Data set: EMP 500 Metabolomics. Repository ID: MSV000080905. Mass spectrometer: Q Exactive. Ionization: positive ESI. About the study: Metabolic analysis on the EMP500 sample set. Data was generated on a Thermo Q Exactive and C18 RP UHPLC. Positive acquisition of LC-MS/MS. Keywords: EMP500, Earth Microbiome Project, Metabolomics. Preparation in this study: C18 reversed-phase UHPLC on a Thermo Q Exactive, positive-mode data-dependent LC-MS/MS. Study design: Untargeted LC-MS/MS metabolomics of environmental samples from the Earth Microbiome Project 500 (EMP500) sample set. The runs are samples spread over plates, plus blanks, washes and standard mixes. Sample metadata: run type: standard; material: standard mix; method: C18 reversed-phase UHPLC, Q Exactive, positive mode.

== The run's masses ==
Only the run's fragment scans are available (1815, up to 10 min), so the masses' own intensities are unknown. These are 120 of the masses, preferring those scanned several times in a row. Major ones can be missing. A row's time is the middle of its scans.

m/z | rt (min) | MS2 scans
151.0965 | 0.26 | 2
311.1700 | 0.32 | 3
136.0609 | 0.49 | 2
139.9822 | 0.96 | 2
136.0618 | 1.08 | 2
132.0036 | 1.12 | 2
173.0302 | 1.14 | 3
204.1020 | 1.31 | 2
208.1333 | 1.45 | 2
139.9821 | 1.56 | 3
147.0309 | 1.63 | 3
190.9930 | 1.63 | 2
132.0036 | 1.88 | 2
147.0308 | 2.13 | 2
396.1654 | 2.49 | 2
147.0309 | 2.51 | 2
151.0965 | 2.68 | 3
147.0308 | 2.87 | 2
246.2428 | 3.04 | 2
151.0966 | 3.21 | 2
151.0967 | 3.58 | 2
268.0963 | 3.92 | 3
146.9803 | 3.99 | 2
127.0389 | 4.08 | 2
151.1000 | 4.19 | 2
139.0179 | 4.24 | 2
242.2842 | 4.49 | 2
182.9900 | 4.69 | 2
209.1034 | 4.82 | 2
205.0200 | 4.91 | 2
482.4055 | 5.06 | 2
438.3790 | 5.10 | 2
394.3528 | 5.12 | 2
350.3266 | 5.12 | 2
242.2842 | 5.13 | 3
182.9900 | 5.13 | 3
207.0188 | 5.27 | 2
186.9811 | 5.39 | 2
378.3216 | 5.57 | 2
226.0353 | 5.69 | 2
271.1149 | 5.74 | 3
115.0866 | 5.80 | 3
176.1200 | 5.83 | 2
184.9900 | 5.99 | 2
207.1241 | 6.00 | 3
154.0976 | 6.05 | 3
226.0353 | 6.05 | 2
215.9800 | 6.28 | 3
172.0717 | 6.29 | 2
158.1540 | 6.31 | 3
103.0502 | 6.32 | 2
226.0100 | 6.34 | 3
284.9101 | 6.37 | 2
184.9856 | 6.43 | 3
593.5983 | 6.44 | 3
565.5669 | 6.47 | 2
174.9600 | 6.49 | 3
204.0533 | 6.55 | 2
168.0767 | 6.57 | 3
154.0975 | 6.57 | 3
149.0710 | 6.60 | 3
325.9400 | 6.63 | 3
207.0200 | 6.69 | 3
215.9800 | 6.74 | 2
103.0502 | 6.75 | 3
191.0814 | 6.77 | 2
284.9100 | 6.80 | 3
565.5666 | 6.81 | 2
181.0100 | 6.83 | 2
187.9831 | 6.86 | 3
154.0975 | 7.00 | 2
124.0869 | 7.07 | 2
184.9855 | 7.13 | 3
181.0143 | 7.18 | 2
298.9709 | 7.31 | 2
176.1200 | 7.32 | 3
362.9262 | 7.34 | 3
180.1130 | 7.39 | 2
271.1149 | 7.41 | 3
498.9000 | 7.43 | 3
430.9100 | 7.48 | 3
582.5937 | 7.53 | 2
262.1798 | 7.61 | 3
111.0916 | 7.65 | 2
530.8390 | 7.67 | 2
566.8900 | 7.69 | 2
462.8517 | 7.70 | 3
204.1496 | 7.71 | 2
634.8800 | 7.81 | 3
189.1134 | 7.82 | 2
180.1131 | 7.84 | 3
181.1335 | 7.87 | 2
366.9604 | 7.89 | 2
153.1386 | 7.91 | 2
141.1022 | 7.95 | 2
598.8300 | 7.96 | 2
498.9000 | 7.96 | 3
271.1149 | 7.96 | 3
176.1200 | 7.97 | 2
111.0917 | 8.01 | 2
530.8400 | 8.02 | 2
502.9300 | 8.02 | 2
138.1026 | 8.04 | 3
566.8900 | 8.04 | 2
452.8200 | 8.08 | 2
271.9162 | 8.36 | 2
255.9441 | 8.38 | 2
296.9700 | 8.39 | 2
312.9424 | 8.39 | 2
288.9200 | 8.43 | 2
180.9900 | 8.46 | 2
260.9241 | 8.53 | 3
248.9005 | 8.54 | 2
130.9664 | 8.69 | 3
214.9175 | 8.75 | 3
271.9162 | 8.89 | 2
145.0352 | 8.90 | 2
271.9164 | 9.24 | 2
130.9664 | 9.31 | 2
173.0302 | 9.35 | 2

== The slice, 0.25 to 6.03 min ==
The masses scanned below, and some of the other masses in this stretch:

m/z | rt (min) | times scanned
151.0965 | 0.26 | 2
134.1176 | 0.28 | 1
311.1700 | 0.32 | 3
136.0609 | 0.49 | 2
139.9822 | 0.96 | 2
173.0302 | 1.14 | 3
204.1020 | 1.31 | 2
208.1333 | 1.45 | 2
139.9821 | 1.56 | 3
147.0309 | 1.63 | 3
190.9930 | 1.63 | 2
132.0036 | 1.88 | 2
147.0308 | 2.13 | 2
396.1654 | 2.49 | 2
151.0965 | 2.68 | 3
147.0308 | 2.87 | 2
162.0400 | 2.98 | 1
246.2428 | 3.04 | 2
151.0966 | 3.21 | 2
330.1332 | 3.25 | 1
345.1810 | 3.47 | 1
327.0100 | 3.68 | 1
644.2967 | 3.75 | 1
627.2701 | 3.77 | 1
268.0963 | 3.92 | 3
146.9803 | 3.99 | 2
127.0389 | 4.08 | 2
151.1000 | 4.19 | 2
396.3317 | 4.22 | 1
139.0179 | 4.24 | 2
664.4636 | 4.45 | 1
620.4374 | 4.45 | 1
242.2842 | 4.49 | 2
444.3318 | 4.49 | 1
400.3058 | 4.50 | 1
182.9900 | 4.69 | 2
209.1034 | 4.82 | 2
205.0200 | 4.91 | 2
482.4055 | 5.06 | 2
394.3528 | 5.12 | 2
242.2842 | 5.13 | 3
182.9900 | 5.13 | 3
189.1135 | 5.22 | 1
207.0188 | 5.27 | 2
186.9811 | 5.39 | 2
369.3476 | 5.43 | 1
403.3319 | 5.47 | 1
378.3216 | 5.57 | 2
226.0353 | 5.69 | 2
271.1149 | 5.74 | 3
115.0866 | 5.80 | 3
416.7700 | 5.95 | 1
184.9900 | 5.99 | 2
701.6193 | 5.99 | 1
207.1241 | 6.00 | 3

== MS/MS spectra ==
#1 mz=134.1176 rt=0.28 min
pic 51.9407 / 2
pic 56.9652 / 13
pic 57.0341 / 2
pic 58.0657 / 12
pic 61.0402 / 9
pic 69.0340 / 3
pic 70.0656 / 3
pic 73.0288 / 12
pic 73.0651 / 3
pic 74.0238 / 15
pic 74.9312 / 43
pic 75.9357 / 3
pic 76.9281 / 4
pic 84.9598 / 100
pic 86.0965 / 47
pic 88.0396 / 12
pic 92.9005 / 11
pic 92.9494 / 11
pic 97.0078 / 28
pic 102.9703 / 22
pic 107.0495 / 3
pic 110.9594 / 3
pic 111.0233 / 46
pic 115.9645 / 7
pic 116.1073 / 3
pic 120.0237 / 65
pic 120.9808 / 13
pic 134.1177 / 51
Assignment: Ion formula C6H16NO2+; adduct and structure open. Some main peaks are unassigned, so the spectrum may be mixed.

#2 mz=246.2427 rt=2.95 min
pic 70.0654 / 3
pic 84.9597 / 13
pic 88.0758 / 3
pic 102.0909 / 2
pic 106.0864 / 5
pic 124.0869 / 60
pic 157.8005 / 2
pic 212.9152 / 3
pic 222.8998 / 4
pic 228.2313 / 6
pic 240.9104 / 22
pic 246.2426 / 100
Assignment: Best ion formula, uncertain: C14H32NO2+.

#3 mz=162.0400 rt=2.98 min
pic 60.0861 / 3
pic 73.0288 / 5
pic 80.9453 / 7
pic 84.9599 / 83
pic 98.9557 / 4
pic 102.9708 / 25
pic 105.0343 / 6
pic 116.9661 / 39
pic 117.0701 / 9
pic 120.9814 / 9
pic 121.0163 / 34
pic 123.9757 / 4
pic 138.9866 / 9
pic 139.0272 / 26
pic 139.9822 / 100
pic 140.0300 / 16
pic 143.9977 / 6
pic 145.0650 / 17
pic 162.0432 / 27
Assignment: Low-mass fragments fit 73.0288 C3H5O2+. No confident formula. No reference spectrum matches.

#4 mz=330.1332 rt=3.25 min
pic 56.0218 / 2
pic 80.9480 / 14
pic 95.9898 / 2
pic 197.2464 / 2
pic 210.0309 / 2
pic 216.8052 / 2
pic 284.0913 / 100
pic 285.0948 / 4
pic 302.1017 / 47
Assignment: Ion C18H20NO5+, likely [M+H]+ of C18H19NO5; structure open. Confidence 0.96.
Annotated peaks: 284.0913 = C16H14NO4+ (C2H6O lost); 302.1017 = C16H16NO5+ (C2H4 lost)

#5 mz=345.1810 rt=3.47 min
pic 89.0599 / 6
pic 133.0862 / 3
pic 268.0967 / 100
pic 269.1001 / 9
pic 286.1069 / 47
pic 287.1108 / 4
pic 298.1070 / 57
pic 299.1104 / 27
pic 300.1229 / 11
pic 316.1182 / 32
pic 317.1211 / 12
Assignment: Best ion formula, uncertain: C19H25N2O4+. This scan alone may not settle the call. Confidence 0.84.
Possible structures for C19H21NO4 [M+NH4]+ (probability): CC(C)OC(=O)c1cc2cc3c4c(c2oc1=O)CCCN4CCC3 (0.31); something else (0.69)
Annotated peaks: 268.0967 = C16H14NO3+; 286.1069 = C16H16NO4+ (C3H9N lost); 300.1229 = C17H18NO4+ (C2H7N lost)

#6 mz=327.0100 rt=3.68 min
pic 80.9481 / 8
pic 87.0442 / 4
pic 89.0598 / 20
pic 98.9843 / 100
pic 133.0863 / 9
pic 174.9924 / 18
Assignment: Ion formula C9H19Cl3O4P+; adduct and structure open. Confidence 0.98.
Possible structures for C9H18Cl3O4P [M+H]+ (probability): Tris(1-chloro-2-propyl)phosphate, CC(CCl)OP(=O)(OC(C)CCl)OC(C)CCl (0.28); bis(1-chloropropan-2-yl) 2-chloropropyl phosphate, CC(Cl)COP(=O)(OC(C)CCl)OC(C)CCl (0.05); Tris(2-chloropropyl) phosphate, CC(Cl)COP(=O)(OCC(C)Cl)OCC(C)Cl (0.04); something else (0.63)

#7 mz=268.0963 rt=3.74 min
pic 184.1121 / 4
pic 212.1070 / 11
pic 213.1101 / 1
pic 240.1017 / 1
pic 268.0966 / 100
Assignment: Ion formula C16H14NO3+; adduct and structure open. Confidence 0.99.
Annotated peaks: 184.1121 = C13H14N+ (C3O3 lost); 212.1070 = C14H14NO+ (C2O2 lost); 240.1017 = C15H14NO2+ (CO lost); 268.0966 = precursor

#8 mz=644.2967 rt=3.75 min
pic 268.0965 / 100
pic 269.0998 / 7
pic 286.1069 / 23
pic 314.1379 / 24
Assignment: Best ion formula, uncertain: C36H42N3O8+. Another ion of the same compound would help confirm this. Confidence 0.86.
Annotated peaks: 268.0965 = C16H14NO3+; 286.1069 = C16H16NO4+; 314.1379 = C18H20NO4+

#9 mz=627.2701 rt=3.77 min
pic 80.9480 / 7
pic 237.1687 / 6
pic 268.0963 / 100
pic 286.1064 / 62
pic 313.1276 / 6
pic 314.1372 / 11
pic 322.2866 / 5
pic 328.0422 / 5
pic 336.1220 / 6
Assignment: Ion formula C36H39N2O8+; adduct and structure open. Confidence 0.99. Likely class: Coumarins and derivatives.
Annotated peaks: 237.1687 = C11H25O5+; 268.0963 = C16H14NO3+; 286.1064 = C16H16NO4+; 313.1276 = C15H21O7+; 314.1372 = C18H20NO4+; 336.1220 = C20H18NO4+

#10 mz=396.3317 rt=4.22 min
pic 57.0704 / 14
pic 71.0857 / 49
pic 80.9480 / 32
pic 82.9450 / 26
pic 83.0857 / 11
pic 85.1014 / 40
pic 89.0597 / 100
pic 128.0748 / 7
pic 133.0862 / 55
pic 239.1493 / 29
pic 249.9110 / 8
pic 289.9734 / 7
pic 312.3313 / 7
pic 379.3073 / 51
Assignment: Ion C20H46NO6+, likely [M+NH4]+ of C20H42O6; structure open. Confidence 0.98. Likely class: Organooxygen compounds.
Possible structures for C20H42O6 [M+NH4]+ (probability): 2-[2-[2-[2-(2-decoxyethoxy)ethoxy]ethoxy]ethoxy]ethanol, CCCCCCCCCCOCCOCCOCCOCCOCCO (0.21); CCCCCCC(C)CCOCCOCCOCCOCCOCCO (0.07); CCCCCCCCC(C)OCCOCCOCCOCCOCCO (0.04); something else (0.68)
Annotated peaks: 57.0704 = C4H9+; 71.0857 = C5H11+; 83.0857 = C6H11+; 85.1014 = C6H13+; 89.0597 = C4H9O2+; 133.0862 = C6H13O3+; 239.1493 = C10H23O6+; 379.3073 = C20H43O6+ (NH3 lost)

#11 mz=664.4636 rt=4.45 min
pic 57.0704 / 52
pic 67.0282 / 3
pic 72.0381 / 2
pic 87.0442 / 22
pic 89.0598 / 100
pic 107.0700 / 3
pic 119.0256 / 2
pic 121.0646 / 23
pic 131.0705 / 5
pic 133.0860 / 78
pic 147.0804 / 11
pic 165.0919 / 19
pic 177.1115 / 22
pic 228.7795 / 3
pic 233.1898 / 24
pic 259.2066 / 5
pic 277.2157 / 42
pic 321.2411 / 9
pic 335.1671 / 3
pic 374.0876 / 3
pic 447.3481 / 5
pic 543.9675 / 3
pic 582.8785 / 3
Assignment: Level 3: related to the [M+NH4]+ ion of Nonoxynol-9, CCCCCCCCCc1ccc(OCCOCCOCCOCCOCCOCCOCCOCCOCCO)cc1, with +CH2O (+30.0106 Da). Likely C34H62O11, observed as [M+NH4]+. Treat the relationship as a lead only.
Annotated peaks: 57.0704 = C4H9+; 87.0442 = C4H7O2+; 89.0598 = C4H9O2+; 107.0700 = C4H11O3+; 121.0646 = C8H9O+; 131.0705 = C6H11O3+; 133.0860 = C6H13O3+; 147.0804 = C10H11O+; 165.0919 = C10H13O2+; 177.1115 = C8H17O4+; 277.2157 = C18H29O2+; 321.2411 = C20H33O3+

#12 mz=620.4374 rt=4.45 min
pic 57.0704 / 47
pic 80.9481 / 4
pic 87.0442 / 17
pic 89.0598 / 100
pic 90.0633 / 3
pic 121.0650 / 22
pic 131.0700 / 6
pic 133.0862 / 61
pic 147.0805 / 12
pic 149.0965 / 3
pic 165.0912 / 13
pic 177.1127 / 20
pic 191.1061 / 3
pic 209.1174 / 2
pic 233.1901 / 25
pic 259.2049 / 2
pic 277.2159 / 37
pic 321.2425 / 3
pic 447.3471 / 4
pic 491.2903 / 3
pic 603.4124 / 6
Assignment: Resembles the [M+NH4]+ spectrum of Nonoxynol-9 (CCCCCCCCCc1ccc(OCCOCCOCCOCCOCCOCCOCCOCCOCCO)cc1, m/z 634.4525); the precursor differs by -CH2. Ion C32H62NO10+, neutral C32H58O10. Suggests one CH2 fewer (demethylated form or lower homolog). Treat the relationship as a lead only.
Annotated peaks: 57.0704 = C4H9+; 87.0442 = C4H7O2+; 89.0598 = C4H9O2+; 121.0650 = C8H9O+; 131.0700 = C6H11O3+; 133.0862 = C6H13O3+; 147.0805 = C10H11O+; 149.0965 = C10H13O+; 165.0912 = C10H13O2+; 177.1127 = C8H17O4+; 191.1061 = C12H15O2+; 209.1174 = C12H17O3+; 233.1901 = C16H25O+; 259.2049 = C18H27O+; 277.2159 = C18H29O2+; 321.2425 = C20H33O3+; 603.4124 = C32H59O10+ (NH3 lost)

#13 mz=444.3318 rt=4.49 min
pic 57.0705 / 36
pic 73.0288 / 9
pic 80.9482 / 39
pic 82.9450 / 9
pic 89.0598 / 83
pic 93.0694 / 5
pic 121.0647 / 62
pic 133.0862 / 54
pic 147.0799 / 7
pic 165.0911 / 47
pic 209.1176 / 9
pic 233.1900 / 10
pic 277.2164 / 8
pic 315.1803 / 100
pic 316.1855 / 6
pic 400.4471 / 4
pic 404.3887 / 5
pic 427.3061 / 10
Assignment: Ion formula C24H46NO6+; adduct and structure open. Confidence 1.00.
Annotated peaks: 57.0705 = C4H9+; 73.0288 = C3H5O2+; 93.0694 = C7H9+; 121.0647 = C8H9O+; 147.0799 = C10H11O+; 165.0911 = C10H13O2+; 209.1176 = C12H17O3+; 233.1900 = C16H25O+; 315.1803 = C16H27O6+; 427.3061 = C24H43O6+ (NH3 lost)

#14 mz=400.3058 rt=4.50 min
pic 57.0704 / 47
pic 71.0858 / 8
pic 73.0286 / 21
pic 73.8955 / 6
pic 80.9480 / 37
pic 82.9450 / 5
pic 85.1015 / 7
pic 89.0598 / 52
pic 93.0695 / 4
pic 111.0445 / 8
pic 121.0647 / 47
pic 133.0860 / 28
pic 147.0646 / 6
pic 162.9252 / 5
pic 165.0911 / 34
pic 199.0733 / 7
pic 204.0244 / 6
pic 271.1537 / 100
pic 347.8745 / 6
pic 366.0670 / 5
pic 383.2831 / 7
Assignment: Tentatively Triton X-45(n=4), CC(C)(C)CC(C)(C)c1ccc(OCCOCCOCCOCCO)cc1 (C22H38O5, [M+NH4]+). Confidence 0.69. Likely class: Benzene and substituted derivatives.
Possible structures for C22H38O5 [M+NH4]+ (probability): Triton X-45(n=4), CC(C)(C)CC(C)(C)c1ccc(OCCOCCOCCOCCO)cc1 (0.69); something else (0.31)
Annotated peaks: 57.0704 = C4H9+; 71.0858 = C5H11+; 73.0286 = C3H5O2+; 85.1015 = C6H13+; 93.0695 = C7H9+; 111.0445 = C6H7O2+; 121.0647 = C8H9O+; 147.0646 = C6H11O4+; 165.0911 = C10H13O2+; 271.1537 = C14H23O5+

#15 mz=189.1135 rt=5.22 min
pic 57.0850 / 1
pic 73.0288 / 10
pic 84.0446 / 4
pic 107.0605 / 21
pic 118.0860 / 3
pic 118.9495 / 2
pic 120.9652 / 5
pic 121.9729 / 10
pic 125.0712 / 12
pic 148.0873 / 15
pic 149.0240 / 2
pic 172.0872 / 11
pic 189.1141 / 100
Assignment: Ion formula C10H13N4+; adduct and structure open. Confidence 0.94.
Annotated peaks: 107.0605 = C6H7N2+ (C4H6N2 lost); 148.0873 = C8H10N3+ (C2H3N lost); 172.0872 = C10H10N3+ (NH3 lost); 189.1141 = precursor

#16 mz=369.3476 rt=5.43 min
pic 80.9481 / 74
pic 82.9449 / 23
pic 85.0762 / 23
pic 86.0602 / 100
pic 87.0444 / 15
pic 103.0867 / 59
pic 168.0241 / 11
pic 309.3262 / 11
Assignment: Best ion formula, uncertain: C22H45N2O2+. Confidence 0.58.
Possible structures for C22H44N2O2 [M+H]+ (probability): CCCCCCCCCCCCCCCCCC(=O)NCCCC(N)=O (in silico) (0.19); something else (0.81)
Annotated peaks: 85.0762 = C4H9N2+; 86.0602 = C4H8NO+; 87.0444 = C4H7O2+; 103.0867 = C4H11N2O+; 309.3262 = C20H41N2+ (C2H4O2 lost)

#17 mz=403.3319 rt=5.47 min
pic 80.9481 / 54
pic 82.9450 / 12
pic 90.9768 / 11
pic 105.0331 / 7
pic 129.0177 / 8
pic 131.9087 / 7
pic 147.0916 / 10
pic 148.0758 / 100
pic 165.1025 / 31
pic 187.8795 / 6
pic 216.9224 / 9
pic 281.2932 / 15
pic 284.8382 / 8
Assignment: Ion C25H43N2O2+, likely [M+H]+ of C25H42N2O2; structure open. Confidence 0.92. Likely class: Benzene and substituted derivatives. This scan alone may not settle the call.
Annotated peaks: 105.0331 = C7H5O+; 147.0916 = C9H11N2+; 148.0758 = C9H10NO+; 165.1025 = C9H13N2O+

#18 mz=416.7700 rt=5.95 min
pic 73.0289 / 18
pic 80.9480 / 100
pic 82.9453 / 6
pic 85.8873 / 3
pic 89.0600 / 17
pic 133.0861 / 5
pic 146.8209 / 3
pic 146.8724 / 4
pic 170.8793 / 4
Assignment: Likely inorganic or metal-containing ion. This scan alone may not settle the call. Confidence 0.77.

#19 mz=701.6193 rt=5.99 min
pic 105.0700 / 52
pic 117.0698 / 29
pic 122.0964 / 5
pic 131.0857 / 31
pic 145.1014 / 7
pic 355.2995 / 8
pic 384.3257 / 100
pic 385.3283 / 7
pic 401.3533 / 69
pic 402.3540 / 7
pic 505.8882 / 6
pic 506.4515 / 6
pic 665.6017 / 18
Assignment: Tentatively CCCCCCC(O)CCCCCCCCCCC(=O)NCc1cccc(CNC(=O)CCCCCCCCCCC(O)CCCCCC)c1 or a related isomer (C44H80N2O4, [M+H]+). Confidence 0.52. Likely class: Fatty Acyls.
Annotated peaks: 105.0700 = C8H9+; 117.0698 = C9H9+; 122.0964 = C8H12N+; 131.0857 = C10H11+; 145.1014 = C11H13+; 355.2995 = C25H39O+; 384.3257 = C26H42NO+; 401.3533 = C26H45N2O+; 665.6017 = C44H77N2O2+ (2 H2O lost)

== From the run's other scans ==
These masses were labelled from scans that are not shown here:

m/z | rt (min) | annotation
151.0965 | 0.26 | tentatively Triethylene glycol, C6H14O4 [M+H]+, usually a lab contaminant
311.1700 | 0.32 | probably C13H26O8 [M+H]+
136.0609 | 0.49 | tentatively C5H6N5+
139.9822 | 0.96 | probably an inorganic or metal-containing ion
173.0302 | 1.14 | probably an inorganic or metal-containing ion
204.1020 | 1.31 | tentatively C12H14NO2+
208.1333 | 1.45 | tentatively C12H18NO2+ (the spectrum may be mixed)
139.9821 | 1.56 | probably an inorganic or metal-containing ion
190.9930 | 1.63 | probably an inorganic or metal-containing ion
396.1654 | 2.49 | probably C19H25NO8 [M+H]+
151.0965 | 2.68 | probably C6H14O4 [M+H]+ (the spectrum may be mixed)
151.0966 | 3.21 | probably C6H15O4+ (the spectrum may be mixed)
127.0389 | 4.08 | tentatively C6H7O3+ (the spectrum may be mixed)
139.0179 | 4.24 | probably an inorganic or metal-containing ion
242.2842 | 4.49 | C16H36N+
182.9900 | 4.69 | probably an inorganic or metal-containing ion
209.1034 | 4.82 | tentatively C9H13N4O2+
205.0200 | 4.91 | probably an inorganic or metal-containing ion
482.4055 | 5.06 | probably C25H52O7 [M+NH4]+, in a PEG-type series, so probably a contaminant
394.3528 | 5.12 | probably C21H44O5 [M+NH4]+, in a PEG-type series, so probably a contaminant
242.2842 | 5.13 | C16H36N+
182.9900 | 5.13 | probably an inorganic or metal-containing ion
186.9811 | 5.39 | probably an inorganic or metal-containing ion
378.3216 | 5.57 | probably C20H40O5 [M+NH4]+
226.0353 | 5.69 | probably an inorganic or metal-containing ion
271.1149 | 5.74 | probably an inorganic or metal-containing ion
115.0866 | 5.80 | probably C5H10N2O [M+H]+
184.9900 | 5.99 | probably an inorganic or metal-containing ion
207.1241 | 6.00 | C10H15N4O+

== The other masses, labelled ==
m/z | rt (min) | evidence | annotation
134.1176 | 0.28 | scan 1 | probably C6H16NO2+ (the spectrum may be mixed)
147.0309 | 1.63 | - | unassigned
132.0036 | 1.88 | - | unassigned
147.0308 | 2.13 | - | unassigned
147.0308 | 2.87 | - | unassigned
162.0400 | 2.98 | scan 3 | unassigned
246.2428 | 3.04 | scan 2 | tentatively C14H32NO2+
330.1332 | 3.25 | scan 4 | probably C18H19NO5 [M+H]+
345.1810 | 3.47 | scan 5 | tentatively C19H25N2O4+
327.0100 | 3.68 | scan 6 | C9H19Cl3O4P+
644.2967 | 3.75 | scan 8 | tentatively C36H42N3O8+
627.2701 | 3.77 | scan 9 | C36H39N2O8+
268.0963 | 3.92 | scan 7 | C16H14NO3+
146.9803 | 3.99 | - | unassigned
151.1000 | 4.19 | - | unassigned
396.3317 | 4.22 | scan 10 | probably C20H42O6 [M+NH4]+
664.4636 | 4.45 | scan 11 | probably C34H62O11 [M+NH4]+, in a PEG-type series, so probably a contaminant
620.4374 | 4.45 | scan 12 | probably C32H58O10 [M+NH4]+, in a PEG-type series, so probably a contaminant
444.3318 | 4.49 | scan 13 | C24H46NO6+
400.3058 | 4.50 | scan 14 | tentatively Triton X-45(n=4), C22H38O5 [M+NH4]+, usually a lab contaminant
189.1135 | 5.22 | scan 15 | C10H13N4+
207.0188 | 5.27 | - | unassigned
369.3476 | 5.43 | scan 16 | tentatively C22H45N2O2+
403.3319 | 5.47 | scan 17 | probably C25H42N2O2 [M+H]+
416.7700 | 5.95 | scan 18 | probably an inorganic or metal-containing ion
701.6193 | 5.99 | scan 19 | tentatively CCCCCCC(O)CCCCCCCCCCC(=O)NCc1cccc(CNC(=O)CCCCCCCCCCC(O)CCCCCC)c1 or an isomer, C44H80N2O4 [M+H]+, usually a lab contaminant